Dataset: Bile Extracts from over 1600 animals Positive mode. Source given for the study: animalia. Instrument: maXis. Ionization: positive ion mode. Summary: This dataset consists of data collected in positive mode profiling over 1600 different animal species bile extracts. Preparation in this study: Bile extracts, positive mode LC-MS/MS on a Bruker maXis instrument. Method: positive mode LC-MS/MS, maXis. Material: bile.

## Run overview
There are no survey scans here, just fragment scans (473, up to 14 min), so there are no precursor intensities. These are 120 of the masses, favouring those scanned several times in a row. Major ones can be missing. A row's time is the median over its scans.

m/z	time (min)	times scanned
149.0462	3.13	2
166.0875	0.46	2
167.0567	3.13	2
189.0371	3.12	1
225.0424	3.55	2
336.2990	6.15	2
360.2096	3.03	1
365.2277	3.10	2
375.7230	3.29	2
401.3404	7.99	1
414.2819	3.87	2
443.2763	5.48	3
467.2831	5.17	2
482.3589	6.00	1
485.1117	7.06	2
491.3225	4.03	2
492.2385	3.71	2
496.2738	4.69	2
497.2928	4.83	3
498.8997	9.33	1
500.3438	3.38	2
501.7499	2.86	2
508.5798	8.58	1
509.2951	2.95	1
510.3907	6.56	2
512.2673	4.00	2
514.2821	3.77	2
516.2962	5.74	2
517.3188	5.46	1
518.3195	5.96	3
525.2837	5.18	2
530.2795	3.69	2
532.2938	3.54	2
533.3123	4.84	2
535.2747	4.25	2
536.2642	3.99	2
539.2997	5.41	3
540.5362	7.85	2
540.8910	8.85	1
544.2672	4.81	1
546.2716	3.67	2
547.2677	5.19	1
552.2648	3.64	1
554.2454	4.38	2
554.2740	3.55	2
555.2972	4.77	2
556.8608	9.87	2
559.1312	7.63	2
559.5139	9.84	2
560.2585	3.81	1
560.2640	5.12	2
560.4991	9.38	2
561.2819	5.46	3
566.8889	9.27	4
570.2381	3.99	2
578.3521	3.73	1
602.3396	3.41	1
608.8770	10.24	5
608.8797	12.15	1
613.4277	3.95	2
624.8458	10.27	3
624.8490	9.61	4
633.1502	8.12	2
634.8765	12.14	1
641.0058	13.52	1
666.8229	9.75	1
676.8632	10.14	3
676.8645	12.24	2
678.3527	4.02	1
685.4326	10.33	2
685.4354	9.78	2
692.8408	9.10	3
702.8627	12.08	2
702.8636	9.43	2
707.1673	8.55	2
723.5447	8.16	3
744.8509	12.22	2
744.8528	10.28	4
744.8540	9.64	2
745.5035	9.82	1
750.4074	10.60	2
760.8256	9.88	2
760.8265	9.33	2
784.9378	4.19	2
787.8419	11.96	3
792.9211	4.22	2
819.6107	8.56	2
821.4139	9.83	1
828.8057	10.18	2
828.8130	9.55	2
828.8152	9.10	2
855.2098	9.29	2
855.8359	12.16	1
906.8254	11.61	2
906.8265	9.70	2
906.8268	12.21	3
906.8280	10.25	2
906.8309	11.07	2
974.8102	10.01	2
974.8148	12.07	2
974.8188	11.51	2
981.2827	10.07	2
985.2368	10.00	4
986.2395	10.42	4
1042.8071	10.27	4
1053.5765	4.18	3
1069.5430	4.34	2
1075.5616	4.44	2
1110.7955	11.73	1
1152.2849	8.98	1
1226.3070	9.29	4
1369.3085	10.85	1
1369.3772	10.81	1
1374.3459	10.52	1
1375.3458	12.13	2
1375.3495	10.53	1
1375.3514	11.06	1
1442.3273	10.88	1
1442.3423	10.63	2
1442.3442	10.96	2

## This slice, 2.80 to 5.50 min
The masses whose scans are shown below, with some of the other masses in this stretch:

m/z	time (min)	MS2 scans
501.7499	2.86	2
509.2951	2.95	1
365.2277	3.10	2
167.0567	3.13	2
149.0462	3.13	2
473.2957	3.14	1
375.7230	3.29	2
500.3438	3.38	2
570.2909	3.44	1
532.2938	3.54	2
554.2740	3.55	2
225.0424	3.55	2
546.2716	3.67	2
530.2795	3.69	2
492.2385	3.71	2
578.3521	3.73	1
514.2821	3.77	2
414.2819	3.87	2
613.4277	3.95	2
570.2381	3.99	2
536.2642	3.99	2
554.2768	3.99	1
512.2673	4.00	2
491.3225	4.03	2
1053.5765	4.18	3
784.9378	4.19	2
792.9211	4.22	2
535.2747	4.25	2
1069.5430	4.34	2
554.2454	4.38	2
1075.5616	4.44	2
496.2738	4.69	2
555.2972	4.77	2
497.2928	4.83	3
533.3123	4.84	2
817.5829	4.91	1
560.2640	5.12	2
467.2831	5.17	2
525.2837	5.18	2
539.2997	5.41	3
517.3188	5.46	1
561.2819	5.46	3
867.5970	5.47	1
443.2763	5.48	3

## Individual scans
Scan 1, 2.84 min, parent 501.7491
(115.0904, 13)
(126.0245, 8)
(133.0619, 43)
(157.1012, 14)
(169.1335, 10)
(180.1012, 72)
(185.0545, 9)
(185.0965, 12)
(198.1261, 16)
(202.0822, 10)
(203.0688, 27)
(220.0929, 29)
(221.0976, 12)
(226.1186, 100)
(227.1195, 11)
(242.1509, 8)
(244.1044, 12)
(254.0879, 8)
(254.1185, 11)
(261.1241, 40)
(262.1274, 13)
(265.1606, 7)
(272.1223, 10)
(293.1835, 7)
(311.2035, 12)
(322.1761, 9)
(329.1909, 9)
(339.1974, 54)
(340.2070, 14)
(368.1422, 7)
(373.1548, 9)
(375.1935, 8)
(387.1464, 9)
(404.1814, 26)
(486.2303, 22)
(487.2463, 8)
Fragments with one fitting formula: 169.1335 C9H17N2O+, 157.1012 C12H13+.

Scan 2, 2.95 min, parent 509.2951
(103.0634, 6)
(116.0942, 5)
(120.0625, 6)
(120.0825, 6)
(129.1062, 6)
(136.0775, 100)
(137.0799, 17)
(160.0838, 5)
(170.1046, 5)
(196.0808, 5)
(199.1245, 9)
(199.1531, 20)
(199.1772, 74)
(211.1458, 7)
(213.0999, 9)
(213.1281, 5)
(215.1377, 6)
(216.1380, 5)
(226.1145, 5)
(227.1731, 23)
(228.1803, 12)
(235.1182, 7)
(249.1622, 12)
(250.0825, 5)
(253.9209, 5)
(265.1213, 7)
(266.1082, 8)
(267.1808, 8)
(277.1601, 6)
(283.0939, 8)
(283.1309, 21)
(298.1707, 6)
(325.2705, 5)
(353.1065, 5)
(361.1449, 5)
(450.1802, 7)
Ion formula probably C25H41N4O7+. Much of the strong signal is not assigned to this ion.

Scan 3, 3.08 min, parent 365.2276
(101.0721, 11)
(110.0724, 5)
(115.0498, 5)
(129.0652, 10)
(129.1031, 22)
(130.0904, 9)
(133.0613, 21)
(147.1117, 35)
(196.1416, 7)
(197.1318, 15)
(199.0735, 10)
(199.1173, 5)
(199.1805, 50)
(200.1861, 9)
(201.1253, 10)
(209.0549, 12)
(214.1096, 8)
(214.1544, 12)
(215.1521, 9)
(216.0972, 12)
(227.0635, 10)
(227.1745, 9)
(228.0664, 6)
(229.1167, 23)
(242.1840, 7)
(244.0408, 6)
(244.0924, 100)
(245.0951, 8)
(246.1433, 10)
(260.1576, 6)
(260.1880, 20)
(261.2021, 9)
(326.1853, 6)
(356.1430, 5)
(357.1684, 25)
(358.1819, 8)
Fragments with one fitting formula: 129.0652 C5H9N2O2+, 115.0498 C4H7N2O2+.

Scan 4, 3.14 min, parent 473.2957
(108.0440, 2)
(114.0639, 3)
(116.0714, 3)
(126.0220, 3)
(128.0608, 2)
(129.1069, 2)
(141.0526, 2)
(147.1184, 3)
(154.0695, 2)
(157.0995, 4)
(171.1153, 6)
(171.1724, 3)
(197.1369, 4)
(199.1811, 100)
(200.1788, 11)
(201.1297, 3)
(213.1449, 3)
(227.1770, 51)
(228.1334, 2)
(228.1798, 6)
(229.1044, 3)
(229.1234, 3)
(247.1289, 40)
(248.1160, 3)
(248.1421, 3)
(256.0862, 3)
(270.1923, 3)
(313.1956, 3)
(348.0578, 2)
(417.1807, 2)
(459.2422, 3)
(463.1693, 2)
C22H41N4O7+; most likely C22H40N4O7 as [M+H]+. No structure assigned. Confidence 0.93.
Fragment ions: 247.1289: C10H19N2O5+; 199.1811: C11H23N2O+

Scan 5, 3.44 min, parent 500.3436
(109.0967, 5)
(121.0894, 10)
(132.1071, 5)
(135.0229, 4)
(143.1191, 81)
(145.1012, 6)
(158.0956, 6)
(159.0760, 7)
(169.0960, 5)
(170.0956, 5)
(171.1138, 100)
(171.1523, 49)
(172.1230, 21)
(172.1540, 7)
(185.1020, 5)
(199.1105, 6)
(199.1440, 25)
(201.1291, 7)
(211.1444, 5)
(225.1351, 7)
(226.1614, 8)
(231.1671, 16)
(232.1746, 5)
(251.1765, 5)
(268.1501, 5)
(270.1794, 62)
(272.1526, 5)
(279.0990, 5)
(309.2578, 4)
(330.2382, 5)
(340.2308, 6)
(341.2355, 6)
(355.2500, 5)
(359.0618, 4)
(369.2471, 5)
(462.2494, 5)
Ion formula probably C24H46N5O6+.

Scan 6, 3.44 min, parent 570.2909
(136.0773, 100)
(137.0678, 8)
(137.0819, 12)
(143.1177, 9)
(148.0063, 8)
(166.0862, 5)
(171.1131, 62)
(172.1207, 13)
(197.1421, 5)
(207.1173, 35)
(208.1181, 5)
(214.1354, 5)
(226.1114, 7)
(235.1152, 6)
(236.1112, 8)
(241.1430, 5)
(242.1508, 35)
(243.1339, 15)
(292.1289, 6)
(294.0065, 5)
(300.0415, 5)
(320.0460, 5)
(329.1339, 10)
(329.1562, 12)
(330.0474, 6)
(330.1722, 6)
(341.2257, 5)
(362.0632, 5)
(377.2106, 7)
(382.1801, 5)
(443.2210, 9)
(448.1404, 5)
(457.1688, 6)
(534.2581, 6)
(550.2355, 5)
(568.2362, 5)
Ion formula probably C29H40N5O7+. Confidence 0.66.
Fragment ions: 382.1801: C26H24NO2+; 377.2106: C25H29O3+; 341.2257: C26H29+; 330.0474: C13H8N5O6+; 329.1562: C14H23N3O6+•; 329.1339: C14H21N2O7+; 292.1289: C14H18N3O4+; 243.1339: C11H19N2O4+; 241.1430: C13H21O4+; 207.1173: C16H15+; 171.1131: C8H15N2O2+; 166.0862: C9H12NO2+; 143.1177: C7H15N2O+
Ranked candidates for C29H39N5O7 [M+H]+: DADLE, CC(C)CC(NC(=O)C(Cc1ccccc1)NC(=O)CNC(=O)C(C)NC(=O)C(N)Cc1ccc(O)cc1)C(=O)O, p=0.28; CCCCC(NC(=O)C(Cc1ccccc1)NC(=O)CNC(=O)C(C)NC(=O)C(N)Cc1ccc(O)cc1)C(=O)O, p=0.03; not listed, p=0.69

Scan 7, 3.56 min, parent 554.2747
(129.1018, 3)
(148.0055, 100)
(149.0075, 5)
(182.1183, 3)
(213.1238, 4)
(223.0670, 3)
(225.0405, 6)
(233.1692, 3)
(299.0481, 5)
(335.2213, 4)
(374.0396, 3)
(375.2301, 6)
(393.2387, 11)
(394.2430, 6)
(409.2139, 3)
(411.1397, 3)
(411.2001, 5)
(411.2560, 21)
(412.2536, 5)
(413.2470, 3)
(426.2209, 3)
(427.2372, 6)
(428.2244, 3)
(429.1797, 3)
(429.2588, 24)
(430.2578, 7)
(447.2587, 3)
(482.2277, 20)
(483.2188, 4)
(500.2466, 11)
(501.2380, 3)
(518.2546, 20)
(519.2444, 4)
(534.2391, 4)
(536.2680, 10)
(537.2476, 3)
C26H45NNaO8S+; most likely C26H45NO8S as [M+Na]+. No structure assigned. Confidence 0.92.
Fragment ions: 429.2588: C24H38NaO5+; 427.2372: C19H39O8S+; 411.2560: C23H39O4S+; 394.2430: C18H36NO8+; 148.0055: C4H6NO3S+
Ranked candidates for C26H45NO8S [M+Na]+: CC(CCC(=O)NCCS(=O)(=O)O)C1CCC2C3C(O)C(O)C4CC(O)CCC4(C)C3CC(O)C12C (in silico), p=0.08; CC(CCC(=O)NCCS(=O)(=O)O)C1CCC2C3C(O)CC4C(O)C(O)CCC4(C)C3CC(O)C12C, p=0.04; not listed, p=0.88

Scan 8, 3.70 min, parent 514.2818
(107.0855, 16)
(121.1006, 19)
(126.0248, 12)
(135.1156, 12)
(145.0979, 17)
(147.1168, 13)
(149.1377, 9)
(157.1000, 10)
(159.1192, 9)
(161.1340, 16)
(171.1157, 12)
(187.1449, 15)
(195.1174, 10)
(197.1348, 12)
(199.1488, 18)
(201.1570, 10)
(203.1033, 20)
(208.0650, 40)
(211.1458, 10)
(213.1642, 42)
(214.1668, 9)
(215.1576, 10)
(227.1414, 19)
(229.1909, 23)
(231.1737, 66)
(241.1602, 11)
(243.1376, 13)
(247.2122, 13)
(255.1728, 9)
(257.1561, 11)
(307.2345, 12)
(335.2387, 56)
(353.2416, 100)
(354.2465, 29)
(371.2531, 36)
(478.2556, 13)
Composition C26H44NO7S+; not identified further. Confidence 0.99. Likely class: Steroids and steroid derivatives.
Fragment ions: 335.2387: C21H35OS+; 257.1561: C14H25O2S+; 255.1728: C18H23O+; 243.1376: C16H19O2+; 231.1737: C16H23O+; 213.1642: C16H21+; 199.1488: C15H19+; 197.1348: C12H21S+; 195.1174: C15H15+; 171.1157: C13H15+; 159.1192: C9H19S+; 157.1000: C12H13+; 147.1168: C11H15+; 135.1156: C10H15+; 121.1006: C9H13+; 107.0855: C8H11+

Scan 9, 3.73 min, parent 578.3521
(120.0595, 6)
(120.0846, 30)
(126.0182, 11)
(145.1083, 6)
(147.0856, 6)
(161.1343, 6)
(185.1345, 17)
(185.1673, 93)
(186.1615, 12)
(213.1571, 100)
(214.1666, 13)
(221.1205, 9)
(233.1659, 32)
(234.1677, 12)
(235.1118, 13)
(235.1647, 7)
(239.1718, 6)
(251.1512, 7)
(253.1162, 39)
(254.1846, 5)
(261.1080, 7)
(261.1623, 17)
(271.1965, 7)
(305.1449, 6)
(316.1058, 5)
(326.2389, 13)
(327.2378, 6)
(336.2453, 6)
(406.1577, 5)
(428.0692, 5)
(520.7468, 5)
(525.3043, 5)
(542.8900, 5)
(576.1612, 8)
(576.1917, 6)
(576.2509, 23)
Ion formula probably C29H48N5O7+. Confidence 0.80.
Fragment ions: 525.3043: C29H41N4O5+ loss of 2 H2O + NH3; 327.2378: C16H31N4O3+; 326.2389: C12H32N5O5+; 305.1449: C11H21N4O6+; 261.1623: C20H21+; 261.1080: C10H17N2O6+; 239.1718: C8H23N4O4+; 235.1647: C10H23N2O4+; 235.1118: C17H15O+; 214.1666: C9H20N5O+; 145.1083: C5H13N4O+; 126.0182: C5H4NO3+
Ranked candidates for C29H47N5O7 [M+H]+: CC(C)CC(NC(=O)C(CC(C)C)NC(=O)C(N)C(C)C)C(=O)NC(Cc1ccccc1)C(=O)NC(CO)C(=O)O (in silico), p=0.11; CCC(C)C(NC(=O)C(CO)NC(=O)C(NC(=O)C(NC(=O)C(N)Cc1ccccc1)C(C)CC)C(C)C)C(=O)O, p=0.08; not listed, p=0.81

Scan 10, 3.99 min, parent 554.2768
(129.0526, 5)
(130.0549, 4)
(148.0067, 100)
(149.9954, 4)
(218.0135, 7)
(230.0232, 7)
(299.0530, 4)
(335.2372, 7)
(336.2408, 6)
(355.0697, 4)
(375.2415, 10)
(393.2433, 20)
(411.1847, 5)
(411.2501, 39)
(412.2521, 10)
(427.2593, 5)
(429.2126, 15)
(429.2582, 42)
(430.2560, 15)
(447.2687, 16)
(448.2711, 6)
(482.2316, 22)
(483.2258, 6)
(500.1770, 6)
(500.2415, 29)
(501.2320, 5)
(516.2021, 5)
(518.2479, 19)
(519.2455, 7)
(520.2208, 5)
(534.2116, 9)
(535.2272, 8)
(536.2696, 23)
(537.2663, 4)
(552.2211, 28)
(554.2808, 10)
C26H45NNaO8S+; most likely C26H45NO8S as [M+Na]+. No structure assigned. Confidence 0.94. Likely class: Steroids and steroid derivatives.
Fragment ions: 554.2808: C26H45NNaO8S+ precursor; 430.2560: C23H37NNaO5+; 411.1847: C21H31O6S+; 148.0067: C4H6NO3S+; 129.0526: C4H10NaO3+

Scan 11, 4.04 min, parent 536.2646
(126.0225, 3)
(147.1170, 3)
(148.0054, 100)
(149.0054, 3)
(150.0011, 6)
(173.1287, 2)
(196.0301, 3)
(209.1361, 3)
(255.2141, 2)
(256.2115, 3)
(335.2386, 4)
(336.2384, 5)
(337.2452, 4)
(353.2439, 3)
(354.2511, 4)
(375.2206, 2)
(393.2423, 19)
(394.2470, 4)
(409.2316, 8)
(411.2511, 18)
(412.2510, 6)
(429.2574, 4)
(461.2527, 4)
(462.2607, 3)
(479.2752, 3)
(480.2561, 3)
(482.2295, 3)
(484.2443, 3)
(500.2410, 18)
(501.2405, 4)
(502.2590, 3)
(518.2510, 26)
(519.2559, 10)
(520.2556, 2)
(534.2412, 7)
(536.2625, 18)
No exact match. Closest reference: taurohyocholic acid, CC(CCC(=O)NCCS(=O)(=O)O)C1CCC2C3C(O)C(O)C4CC(O)CCC4(C)C3CCC12C ([M+Na]+ 538.2809), shifted by -2.0157 (-H2). (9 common, 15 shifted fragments) That gives C26H43NO7S ([M+Na]+). Treat the relationship as a lead only.
Fragment ions: 536.2625: C26H43NNaO7S+ precursor; 412.2510: C22H38NO4S+; 411.2511: C24H36NaO4+; 393.2423: C21H38NaO3S+; 353.2439: C22H34NaO2+; 336.2384: C16H34NO6+; 148.0054: C4H6NO3S+; 147.1170: C11H15+; 126.0225: C2H8NO3S+

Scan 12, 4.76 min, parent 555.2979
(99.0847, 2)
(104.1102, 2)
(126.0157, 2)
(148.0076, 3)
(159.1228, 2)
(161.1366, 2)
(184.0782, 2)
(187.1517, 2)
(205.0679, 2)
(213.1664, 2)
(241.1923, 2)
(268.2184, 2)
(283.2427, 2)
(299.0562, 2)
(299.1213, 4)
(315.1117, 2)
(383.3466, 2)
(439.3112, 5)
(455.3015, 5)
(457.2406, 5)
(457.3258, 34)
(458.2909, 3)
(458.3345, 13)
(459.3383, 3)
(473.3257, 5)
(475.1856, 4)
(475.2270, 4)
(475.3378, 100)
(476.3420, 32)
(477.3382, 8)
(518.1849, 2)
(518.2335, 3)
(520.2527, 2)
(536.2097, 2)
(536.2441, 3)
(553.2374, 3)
C27H48NaO8S+; most likely C27H48O8S as [M+Na]+. No structure assigned. Confidence 0.95. Likely class: Steroids and steroid derivatives.
Fragment ions: 475.3378: C27H48NaO5+ loss of SO3; 458.3345: C27H47NaO4+•

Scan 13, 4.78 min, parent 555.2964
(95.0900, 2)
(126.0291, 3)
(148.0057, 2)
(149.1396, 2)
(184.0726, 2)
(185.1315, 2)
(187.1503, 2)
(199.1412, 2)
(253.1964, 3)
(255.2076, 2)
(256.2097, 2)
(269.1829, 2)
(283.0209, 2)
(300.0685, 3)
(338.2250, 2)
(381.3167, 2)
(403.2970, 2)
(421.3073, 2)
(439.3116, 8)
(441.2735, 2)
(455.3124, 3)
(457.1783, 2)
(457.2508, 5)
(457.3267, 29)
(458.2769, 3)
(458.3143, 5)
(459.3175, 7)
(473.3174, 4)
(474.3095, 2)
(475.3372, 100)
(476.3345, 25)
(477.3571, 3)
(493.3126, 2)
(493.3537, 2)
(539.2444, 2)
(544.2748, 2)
C27H48NaO8S+; most likely C27H48O8S as [M+Na]+. No structure assigned. Confidence 0.94.
Fragment ions: 475.3372: C27H48NaO5+ loss of SO3; 457.3267: C27H46NaO4+ loss of H2O4S

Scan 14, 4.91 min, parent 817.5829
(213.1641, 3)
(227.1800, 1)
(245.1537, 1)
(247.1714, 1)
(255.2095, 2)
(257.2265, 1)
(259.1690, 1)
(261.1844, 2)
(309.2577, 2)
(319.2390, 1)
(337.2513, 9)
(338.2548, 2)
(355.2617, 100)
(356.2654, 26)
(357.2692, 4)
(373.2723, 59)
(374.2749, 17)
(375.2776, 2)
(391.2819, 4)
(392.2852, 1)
Composition C48H81O10+; not identified further. Confidence 1.00. Likely class: Steroids and steroid derivatives.
Fragment ions: 373.2723: C24H37O3+; 355.2617: C24H35O2+; 337.2513: C24H33O+

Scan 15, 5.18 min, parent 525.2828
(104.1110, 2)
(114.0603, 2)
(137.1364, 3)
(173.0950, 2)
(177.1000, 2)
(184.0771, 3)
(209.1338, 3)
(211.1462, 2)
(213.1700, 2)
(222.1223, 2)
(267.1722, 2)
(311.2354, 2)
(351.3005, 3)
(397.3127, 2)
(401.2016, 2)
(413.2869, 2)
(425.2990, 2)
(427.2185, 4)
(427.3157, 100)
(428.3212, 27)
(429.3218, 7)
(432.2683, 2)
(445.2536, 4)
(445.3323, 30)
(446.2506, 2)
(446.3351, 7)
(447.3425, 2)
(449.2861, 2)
C26H46NaO7S+; most likely C26H46O7S as [M+Na]+. No structure assigned. Confidence 0.94. Likely class: Steroids and steroid derivatives.
Fragment ions: 427.3157: C26H44NaO3+ loss of H2O4S

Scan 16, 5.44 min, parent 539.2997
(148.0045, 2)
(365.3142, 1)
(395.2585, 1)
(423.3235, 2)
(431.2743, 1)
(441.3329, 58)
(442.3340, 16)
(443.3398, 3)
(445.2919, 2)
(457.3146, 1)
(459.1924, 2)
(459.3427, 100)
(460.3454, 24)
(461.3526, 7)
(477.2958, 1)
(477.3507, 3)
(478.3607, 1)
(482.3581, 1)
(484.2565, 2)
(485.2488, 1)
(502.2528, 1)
C27H48NaO7S+; most likely C27H48O7S as [M+Na]+. No structure assigned. Confidence 0.87. Likely class: Steroids and steroid derivatives. A better scan would help confirm this.
Fragment ions: 459.3427: C27H48NaO4+ loss of SO3; 441.3329: C27H46NaO3+ loss of H2O4S

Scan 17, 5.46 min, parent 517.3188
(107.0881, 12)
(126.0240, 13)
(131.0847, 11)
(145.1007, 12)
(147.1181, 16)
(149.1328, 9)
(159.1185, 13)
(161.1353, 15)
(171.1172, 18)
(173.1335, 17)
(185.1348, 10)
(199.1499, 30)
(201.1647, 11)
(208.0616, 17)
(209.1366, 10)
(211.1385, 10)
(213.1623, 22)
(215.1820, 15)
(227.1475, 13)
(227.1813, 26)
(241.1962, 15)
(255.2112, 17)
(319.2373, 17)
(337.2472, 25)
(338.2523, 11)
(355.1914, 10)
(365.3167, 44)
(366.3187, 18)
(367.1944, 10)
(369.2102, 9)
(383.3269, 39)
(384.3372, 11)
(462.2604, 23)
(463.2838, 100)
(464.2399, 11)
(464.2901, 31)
Appears at about the same time as scan 16, and the two masses fit one molecule, C27H48O7S, as [M+Na]+ there and [M+H]+ here. So this ion is probably C27H49O7S+.

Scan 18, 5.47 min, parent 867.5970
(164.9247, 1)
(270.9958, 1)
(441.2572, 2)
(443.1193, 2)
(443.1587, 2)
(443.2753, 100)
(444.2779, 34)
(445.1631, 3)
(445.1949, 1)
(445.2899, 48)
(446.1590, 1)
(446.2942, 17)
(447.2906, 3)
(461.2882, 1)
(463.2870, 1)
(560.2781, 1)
Composition C50H84NaO10+; not identified further. A better scan would help confirm this. Confidence 0.95.
Fragment ions: 443.2753: C25H40NaO5+
Ranked candidates for C25H42O5 [2M+Na]+: Cholic Acid, Methyl Ester, COC(=O)CCC(C)C1CCC2C3C(O)CC4CC(O)CCC4(C)C3CC(O)C12C, p=0.06; 7-Methyl-cholic acid, CC(CCC(=O)O)C1CCC2C3C(CC(O)C12C)C1(C)CCC(O)CC1CC3(C)O, p=0.04; not listed, p=0.90

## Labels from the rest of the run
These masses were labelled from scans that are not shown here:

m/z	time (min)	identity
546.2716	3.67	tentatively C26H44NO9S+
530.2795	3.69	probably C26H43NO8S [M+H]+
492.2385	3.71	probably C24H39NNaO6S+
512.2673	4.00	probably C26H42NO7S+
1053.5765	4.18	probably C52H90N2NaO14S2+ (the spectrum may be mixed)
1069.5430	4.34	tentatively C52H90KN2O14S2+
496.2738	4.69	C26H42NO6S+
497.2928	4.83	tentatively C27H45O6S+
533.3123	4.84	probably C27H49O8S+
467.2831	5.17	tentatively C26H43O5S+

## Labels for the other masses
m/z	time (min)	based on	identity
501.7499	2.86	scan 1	unknown
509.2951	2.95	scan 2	tentatively C25H41N4O7+ (the spectrum may be mixed)
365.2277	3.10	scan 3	unknown
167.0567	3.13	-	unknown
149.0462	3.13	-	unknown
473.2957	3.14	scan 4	probably C22H40N4O7 [M+H]+
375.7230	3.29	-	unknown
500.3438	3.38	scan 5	tentatively C24H46N5O6+
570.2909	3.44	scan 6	tentatively C29H40N5O7+
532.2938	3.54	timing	probably [M+H]+ of the molecule that gives 554.2740 (C26H45NO8S)
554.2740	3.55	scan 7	probably C26H45NO8S [M+Na]+
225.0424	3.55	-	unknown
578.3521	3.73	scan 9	tentatively C29H48N5O7+
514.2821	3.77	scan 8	C26H44NO7S+
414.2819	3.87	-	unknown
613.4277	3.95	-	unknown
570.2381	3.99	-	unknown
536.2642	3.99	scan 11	probably C26H43NO7S [M+Na]+
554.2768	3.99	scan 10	probably C26H45NO8S [M+Na]+
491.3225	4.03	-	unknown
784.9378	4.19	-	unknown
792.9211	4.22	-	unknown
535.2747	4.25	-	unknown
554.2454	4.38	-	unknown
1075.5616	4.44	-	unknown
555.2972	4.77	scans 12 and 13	probably C27H48O8S [M+Na]+
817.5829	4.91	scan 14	C48H81O10+
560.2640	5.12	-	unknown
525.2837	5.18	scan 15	probably C26H46O7S [M+Na]+
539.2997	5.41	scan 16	probably C27H48O7S [M+Na]+
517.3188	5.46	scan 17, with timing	probably [M+H]+ of the molecule that gives 539.2997 (C27H48O7S)
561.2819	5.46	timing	probably [M+2Na-H]+ of the molecule that gives 539.2997 (C27H48O7S)
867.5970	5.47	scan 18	probably C50H84NaO10+
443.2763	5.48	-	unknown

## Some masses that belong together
- At 3.55 min, 2 masses probably come from one molecule, C26H45NO8S: 554.2740 [M+Na]+ and 532.2938 [M+H]+.
- At 5.41 min, 3 masses probably come from one molecule, C27H48O7S: 539.2997 [M+Na]+, 517.3188 [M+H]+ and 561.2819 [M+2Na-H]+.